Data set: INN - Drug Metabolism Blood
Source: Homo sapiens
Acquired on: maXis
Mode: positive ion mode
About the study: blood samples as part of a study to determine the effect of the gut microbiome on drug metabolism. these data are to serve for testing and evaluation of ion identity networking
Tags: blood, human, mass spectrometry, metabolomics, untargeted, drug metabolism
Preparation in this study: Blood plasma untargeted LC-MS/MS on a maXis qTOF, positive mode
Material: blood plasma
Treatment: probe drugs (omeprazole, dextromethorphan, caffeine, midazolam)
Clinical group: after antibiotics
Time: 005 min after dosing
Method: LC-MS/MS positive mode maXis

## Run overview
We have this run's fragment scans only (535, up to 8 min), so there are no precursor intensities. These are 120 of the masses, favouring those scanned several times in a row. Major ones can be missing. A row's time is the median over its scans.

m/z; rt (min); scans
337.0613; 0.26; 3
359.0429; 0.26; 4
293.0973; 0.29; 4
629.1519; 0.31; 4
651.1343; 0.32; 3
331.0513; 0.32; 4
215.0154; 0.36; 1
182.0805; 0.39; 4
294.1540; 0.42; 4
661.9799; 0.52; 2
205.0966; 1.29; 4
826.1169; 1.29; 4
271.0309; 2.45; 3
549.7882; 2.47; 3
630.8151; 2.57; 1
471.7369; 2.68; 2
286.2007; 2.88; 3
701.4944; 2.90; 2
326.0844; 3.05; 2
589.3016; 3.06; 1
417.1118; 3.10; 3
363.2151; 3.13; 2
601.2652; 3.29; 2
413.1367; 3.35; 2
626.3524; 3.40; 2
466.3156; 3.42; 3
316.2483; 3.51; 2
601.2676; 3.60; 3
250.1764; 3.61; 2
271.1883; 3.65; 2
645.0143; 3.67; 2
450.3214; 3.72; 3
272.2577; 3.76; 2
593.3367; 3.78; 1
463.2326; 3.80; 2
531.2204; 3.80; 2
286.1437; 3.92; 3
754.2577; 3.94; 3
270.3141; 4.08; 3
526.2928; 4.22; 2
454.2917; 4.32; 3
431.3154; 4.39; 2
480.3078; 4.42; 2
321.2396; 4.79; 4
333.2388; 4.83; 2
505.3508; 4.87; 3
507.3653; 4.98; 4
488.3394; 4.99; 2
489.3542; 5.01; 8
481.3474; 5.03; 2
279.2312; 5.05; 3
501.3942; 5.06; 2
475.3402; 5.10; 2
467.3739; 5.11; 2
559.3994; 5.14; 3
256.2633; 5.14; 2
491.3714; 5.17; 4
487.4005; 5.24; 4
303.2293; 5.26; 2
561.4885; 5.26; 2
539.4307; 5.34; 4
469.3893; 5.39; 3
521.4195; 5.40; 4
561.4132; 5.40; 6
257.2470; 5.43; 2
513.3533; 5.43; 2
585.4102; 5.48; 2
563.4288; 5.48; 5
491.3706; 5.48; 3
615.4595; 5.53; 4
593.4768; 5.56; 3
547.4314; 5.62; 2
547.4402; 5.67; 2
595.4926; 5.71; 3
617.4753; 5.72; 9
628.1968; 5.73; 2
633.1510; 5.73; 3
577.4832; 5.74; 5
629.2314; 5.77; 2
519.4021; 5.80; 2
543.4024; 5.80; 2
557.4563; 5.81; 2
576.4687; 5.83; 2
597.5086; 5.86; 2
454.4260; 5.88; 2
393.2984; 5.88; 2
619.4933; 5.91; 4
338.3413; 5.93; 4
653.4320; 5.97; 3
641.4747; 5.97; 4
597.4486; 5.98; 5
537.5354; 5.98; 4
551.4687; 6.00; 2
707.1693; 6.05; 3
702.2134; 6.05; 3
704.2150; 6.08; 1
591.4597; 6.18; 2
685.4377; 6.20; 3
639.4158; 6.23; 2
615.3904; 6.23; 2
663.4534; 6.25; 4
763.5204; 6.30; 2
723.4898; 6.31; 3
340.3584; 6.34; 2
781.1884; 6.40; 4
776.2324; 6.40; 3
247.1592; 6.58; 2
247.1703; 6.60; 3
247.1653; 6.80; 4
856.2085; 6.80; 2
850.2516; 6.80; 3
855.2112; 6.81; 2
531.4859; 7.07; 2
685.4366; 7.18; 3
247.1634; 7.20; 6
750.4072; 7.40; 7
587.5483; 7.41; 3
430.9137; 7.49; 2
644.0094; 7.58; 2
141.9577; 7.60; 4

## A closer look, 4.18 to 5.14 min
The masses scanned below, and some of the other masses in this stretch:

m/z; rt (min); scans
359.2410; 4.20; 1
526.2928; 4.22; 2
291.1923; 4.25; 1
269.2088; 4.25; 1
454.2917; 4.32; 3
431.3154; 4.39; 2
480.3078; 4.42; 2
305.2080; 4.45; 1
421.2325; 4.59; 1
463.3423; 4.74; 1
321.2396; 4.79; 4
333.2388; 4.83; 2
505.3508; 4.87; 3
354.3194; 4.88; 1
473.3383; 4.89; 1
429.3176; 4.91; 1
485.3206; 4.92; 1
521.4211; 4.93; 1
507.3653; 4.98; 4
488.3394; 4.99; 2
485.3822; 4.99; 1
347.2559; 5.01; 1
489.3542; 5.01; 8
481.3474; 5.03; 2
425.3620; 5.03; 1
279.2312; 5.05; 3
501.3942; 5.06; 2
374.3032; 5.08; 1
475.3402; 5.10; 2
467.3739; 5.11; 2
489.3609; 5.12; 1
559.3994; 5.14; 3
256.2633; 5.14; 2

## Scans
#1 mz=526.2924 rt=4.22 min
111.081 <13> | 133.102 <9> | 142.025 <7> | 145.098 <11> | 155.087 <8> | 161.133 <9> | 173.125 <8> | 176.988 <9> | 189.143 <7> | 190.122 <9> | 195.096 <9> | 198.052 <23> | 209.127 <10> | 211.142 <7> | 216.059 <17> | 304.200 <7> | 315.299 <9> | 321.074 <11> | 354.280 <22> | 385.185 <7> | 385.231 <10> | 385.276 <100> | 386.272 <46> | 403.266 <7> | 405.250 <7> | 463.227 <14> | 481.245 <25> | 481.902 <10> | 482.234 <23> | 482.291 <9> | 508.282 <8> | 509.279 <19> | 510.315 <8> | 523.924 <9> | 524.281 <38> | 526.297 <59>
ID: Fragments are those of a lysophosphatidylethanolamine. Mass fits LPE 22:6, C27H44NO7P, as [M+H]+.

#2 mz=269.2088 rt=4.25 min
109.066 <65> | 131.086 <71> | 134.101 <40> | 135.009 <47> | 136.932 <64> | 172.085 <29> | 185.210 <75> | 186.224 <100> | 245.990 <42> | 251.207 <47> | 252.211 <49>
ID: Best ion formula, uncertain: C16H29O3+. A better scan would help confirm this. Some main peaks are unassigned, so the spectrum may be mixed.

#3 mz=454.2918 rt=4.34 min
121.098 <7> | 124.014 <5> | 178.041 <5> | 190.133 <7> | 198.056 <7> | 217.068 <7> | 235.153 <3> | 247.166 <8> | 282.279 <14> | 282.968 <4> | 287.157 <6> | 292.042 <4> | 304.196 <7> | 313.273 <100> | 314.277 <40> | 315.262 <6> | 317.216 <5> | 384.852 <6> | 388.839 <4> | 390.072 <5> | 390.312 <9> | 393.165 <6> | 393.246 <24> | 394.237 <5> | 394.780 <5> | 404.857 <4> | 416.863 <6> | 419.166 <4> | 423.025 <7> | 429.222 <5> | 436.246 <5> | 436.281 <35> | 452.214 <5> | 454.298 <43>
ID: Level 3: LPE 16:0 | C21H44NO7P | [M+H]+.

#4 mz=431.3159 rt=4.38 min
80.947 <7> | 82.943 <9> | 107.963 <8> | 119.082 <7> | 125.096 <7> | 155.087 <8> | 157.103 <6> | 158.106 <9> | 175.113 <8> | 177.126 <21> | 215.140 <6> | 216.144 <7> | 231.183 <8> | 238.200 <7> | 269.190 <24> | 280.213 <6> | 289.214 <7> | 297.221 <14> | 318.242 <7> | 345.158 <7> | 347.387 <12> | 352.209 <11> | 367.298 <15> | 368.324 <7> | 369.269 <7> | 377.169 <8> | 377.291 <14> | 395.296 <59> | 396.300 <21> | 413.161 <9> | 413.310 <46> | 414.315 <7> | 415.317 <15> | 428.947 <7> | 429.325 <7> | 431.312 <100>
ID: Ion formula C27H43O4+; adduct and structure open.

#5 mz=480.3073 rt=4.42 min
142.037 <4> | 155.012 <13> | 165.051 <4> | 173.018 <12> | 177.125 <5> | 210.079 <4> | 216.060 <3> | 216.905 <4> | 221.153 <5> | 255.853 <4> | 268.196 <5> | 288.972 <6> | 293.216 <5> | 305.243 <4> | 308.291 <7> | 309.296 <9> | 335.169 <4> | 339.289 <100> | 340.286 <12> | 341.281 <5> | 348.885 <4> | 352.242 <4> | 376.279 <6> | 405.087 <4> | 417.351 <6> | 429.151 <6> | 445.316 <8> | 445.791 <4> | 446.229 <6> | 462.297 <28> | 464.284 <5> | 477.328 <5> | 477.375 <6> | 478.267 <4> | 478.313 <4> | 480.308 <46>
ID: Lipid: LPE 18:1 (C23H46NO7P, [M+H]+).

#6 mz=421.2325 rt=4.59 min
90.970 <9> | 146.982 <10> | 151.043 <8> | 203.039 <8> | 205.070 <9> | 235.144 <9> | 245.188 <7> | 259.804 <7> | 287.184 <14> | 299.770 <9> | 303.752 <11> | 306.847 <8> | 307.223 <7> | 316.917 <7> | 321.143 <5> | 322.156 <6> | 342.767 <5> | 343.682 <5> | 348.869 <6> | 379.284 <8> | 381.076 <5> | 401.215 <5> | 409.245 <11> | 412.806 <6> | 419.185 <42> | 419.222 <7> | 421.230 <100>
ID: Ion formula C18H39NaO7P+; adduct and structure open. A better scan would help confirm this.

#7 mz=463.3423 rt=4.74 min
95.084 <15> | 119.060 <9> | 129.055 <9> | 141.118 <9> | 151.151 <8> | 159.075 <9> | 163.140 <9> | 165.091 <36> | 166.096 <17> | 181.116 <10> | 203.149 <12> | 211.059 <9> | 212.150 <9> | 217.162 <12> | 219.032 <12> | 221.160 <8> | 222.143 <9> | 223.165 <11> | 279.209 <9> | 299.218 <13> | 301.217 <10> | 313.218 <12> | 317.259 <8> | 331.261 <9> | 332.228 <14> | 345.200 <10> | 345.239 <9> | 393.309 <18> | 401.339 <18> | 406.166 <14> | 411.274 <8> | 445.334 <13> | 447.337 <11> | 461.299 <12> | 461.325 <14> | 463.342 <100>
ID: Ion formula C28H47O5+; adduct and structure open. A better scan would help confirm this.

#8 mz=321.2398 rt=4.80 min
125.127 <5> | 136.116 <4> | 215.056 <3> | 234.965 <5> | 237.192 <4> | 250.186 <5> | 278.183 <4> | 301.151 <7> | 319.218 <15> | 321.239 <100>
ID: Best ion formula, uncertain: C20H33O3+. A better scan would help confirm this.

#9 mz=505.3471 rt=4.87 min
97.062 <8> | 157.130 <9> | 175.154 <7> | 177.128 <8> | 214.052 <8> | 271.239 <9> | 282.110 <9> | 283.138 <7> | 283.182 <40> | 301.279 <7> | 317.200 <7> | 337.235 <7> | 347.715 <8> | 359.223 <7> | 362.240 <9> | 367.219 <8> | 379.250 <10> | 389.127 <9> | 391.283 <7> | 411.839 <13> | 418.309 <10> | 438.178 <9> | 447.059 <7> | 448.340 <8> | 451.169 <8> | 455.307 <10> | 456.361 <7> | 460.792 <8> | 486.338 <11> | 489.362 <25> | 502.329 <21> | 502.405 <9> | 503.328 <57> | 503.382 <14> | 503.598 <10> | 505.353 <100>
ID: Best ion formula, uncertain: C28H50NaO6+. A better scan would help confirm this. Some main peaks are unassigned, so the spectrum may be mixed.

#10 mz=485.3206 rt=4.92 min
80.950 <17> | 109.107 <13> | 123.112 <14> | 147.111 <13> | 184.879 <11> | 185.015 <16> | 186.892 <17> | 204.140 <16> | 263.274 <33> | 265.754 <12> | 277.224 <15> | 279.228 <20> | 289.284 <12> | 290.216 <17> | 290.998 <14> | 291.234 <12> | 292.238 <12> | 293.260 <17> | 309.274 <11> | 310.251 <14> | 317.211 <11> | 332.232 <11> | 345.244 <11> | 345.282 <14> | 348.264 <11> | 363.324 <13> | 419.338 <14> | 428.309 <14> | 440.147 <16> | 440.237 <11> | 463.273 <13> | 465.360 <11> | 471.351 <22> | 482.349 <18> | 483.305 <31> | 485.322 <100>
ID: Best ion formula, uncertain: C28H46NaO5+. Another ion of the same compound would help confirm this. Some main peaks are unassigned, so the spectrum may be mixed.

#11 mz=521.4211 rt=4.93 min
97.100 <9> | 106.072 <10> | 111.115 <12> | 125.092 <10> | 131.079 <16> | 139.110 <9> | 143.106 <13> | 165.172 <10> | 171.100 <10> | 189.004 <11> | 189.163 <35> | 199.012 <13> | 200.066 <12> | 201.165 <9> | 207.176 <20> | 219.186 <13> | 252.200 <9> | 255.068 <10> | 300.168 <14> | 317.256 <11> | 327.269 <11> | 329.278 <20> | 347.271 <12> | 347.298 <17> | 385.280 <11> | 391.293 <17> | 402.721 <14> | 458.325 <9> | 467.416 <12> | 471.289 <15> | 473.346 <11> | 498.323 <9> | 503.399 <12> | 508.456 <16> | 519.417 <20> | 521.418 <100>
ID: Best ion formula, uncertain: C32H57O5+. A better scan would help confirm this. Some main peaks are unassigned, so the spectrum may be mixed.

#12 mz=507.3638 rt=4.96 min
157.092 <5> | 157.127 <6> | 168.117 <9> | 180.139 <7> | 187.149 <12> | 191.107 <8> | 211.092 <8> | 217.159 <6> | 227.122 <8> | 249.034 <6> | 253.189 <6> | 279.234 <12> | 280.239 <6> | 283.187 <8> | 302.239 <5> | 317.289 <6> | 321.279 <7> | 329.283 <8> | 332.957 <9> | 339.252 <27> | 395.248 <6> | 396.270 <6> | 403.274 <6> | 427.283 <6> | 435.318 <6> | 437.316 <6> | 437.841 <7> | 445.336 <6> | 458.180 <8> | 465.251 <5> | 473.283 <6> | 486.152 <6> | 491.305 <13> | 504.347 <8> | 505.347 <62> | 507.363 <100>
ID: Best ion formula, uncertain: C28H52NaO6+. A better scan would help confirm this.

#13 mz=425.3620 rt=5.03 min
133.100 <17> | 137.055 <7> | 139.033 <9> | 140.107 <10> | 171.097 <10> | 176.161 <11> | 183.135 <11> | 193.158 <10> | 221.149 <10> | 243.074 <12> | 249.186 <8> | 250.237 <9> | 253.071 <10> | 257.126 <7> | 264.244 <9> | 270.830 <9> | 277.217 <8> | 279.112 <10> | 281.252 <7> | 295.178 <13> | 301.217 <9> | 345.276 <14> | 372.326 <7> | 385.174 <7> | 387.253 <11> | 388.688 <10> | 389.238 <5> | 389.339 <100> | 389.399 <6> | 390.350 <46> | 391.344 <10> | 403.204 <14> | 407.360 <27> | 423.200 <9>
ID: Best ion formula, uncertain: C26H49O4+.

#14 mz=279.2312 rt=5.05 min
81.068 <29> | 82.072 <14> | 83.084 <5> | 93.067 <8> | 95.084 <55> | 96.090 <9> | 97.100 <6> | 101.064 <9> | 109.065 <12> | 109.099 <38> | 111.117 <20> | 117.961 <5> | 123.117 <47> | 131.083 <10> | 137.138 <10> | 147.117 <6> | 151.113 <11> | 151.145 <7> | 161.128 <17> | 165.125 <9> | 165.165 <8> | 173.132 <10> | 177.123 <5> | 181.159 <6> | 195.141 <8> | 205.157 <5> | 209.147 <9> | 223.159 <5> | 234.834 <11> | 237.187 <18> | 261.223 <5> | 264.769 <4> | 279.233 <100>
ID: Ion formula C18H31O2+; adduct and structure open. Class: Fatty Acyls.

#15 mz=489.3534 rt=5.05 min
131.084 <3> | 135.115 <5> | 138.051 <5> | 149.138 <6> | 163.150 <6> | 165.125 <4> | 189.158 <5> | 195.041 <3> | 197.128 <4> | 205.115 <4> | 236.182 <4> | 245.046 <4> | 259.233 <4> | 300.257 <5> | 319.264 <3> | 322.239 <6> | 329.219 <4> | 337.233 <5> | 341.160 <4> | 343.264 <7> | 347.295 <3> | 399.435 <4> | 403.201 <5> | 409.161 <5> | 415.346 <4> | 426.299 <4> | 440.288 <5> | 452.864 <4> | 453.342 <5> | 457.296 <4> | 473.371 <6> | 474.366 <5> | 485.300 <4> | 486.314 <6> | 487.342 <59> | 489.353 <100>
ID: Ion formula C30H49O5+; adduct and structure open. A better scan would help confirm this.

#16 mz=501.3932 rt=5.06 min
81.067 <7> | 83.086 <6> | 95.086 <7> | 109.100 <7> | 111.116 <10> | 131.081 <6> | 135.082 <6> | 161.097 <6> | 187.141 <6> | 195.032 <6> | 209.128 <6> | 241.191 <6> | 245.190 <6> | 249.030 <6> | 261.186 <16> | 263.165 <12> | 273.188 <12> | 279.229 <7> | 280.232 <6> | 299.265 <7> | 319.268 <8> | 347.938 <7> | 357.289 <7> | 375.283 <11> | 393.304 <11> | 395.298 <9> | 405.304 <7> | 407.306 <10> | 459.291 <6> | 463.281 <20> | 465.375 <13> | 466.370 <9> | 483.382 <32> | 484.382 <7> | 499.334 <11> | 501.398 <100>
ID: Best ion formula, uncertain: C32H53O4+.

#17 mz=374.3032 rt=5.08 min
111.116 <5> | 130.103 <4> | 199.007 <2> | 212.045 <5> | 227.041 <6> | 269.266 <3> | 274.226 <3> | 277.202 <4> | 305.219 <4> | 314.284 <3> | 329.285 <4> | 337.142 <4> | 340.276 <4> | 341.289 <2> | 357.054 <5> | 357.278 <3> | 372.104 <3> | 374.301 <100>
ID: Best ion formula, uncertain: C22H41NNaO2+. Another ion of the same compound would help confirm this.

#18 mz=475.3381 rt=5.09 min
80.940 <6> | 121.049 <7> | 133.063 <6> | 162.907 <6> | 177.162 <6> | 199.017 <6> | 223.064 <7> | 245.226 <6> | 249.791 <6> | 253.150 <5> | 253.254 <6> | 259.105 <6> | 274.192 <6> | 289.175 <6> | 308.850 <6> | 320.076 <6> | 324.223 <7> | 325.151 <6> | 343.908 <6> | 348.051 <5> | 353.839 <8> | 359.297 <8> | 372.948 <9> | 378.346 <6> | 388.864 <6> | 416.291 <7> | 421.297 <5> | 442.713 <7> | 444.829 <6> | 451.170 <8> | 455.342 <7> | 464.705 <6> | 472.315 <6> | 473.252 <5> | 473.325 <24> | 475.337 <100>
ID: Best ion formula, uncertain: C29H47O5+. A better scan would help confirm this.

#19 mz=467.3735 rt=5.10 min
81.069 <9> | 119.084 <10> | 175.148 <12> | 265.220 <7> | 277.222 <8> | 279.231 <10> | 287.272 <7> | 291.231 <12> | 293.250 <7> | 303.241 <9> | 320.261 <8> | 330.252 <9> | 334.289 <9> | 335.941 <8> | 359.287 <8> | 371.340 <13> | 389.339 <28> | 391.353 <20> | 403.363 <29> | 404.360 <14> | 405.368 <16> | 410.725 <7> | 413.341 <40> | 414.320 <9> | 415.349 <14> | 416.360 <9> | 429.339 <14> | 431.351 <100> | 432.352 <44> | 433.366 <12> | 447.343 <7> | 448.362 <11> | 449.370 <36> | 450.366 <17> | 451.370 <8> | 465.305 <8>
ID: Best ion formula, uncertain: C28H51O5+.

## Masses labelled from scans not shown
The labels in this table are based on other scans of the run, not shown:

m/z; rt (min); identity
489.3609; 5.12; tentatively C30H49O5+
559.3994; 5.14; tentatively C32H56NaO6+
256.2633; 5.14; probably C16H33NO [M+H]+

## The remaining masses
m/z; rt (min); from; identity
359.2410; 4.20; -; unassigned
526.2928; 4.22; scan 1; LPE 22:6, C27H44NO7P [M+H]+
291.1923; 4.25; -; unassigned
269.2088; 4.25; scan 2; tentatively C16H29O3+ (the spectrum may be mixed)
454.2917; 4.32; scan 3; LPE 16:0, C21H44NO7P [M+H]+
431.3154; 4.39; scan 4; C27H43O4+
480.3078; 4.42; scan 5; LPE 18:1, C23H46NO7P [M+H]+
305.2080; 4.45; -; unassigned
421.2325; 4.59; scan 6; probably C18H39NaO7P+
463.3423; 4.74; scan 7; probably C28H47O5+
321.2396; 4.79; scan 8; tentatively C20H33O3+
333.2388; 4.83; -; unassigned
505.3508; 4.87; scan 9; tentatively C28H50NaO6+ (the spectrum may be mixed)
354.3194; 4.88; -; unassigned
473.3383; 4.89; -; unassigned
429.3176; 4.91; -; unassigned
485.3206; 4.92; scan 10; tentatively C28H46NaO5+ (the spectrum may be mixed)
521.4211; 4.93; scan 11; tentatively C32H57O5+ (the spectrum may be mixed)
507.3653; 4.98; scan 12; tentatively C28H52NaO6+
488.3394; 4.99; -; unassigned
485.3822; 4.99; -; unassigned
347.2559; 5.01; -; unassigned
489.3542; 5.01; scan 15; probably C30H49O5+
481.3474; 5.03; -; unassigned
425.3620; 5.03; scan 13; tentatively C26H49O4+
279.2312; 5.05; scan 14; C18H31O2+
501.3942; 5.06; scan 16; tentatively C32H53O4+
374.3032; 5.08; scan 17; tentatively C22H41NNaO2+
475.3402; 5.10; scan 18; tentatively C29H47O5+
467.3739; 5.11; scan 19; tentatively C28H51O5+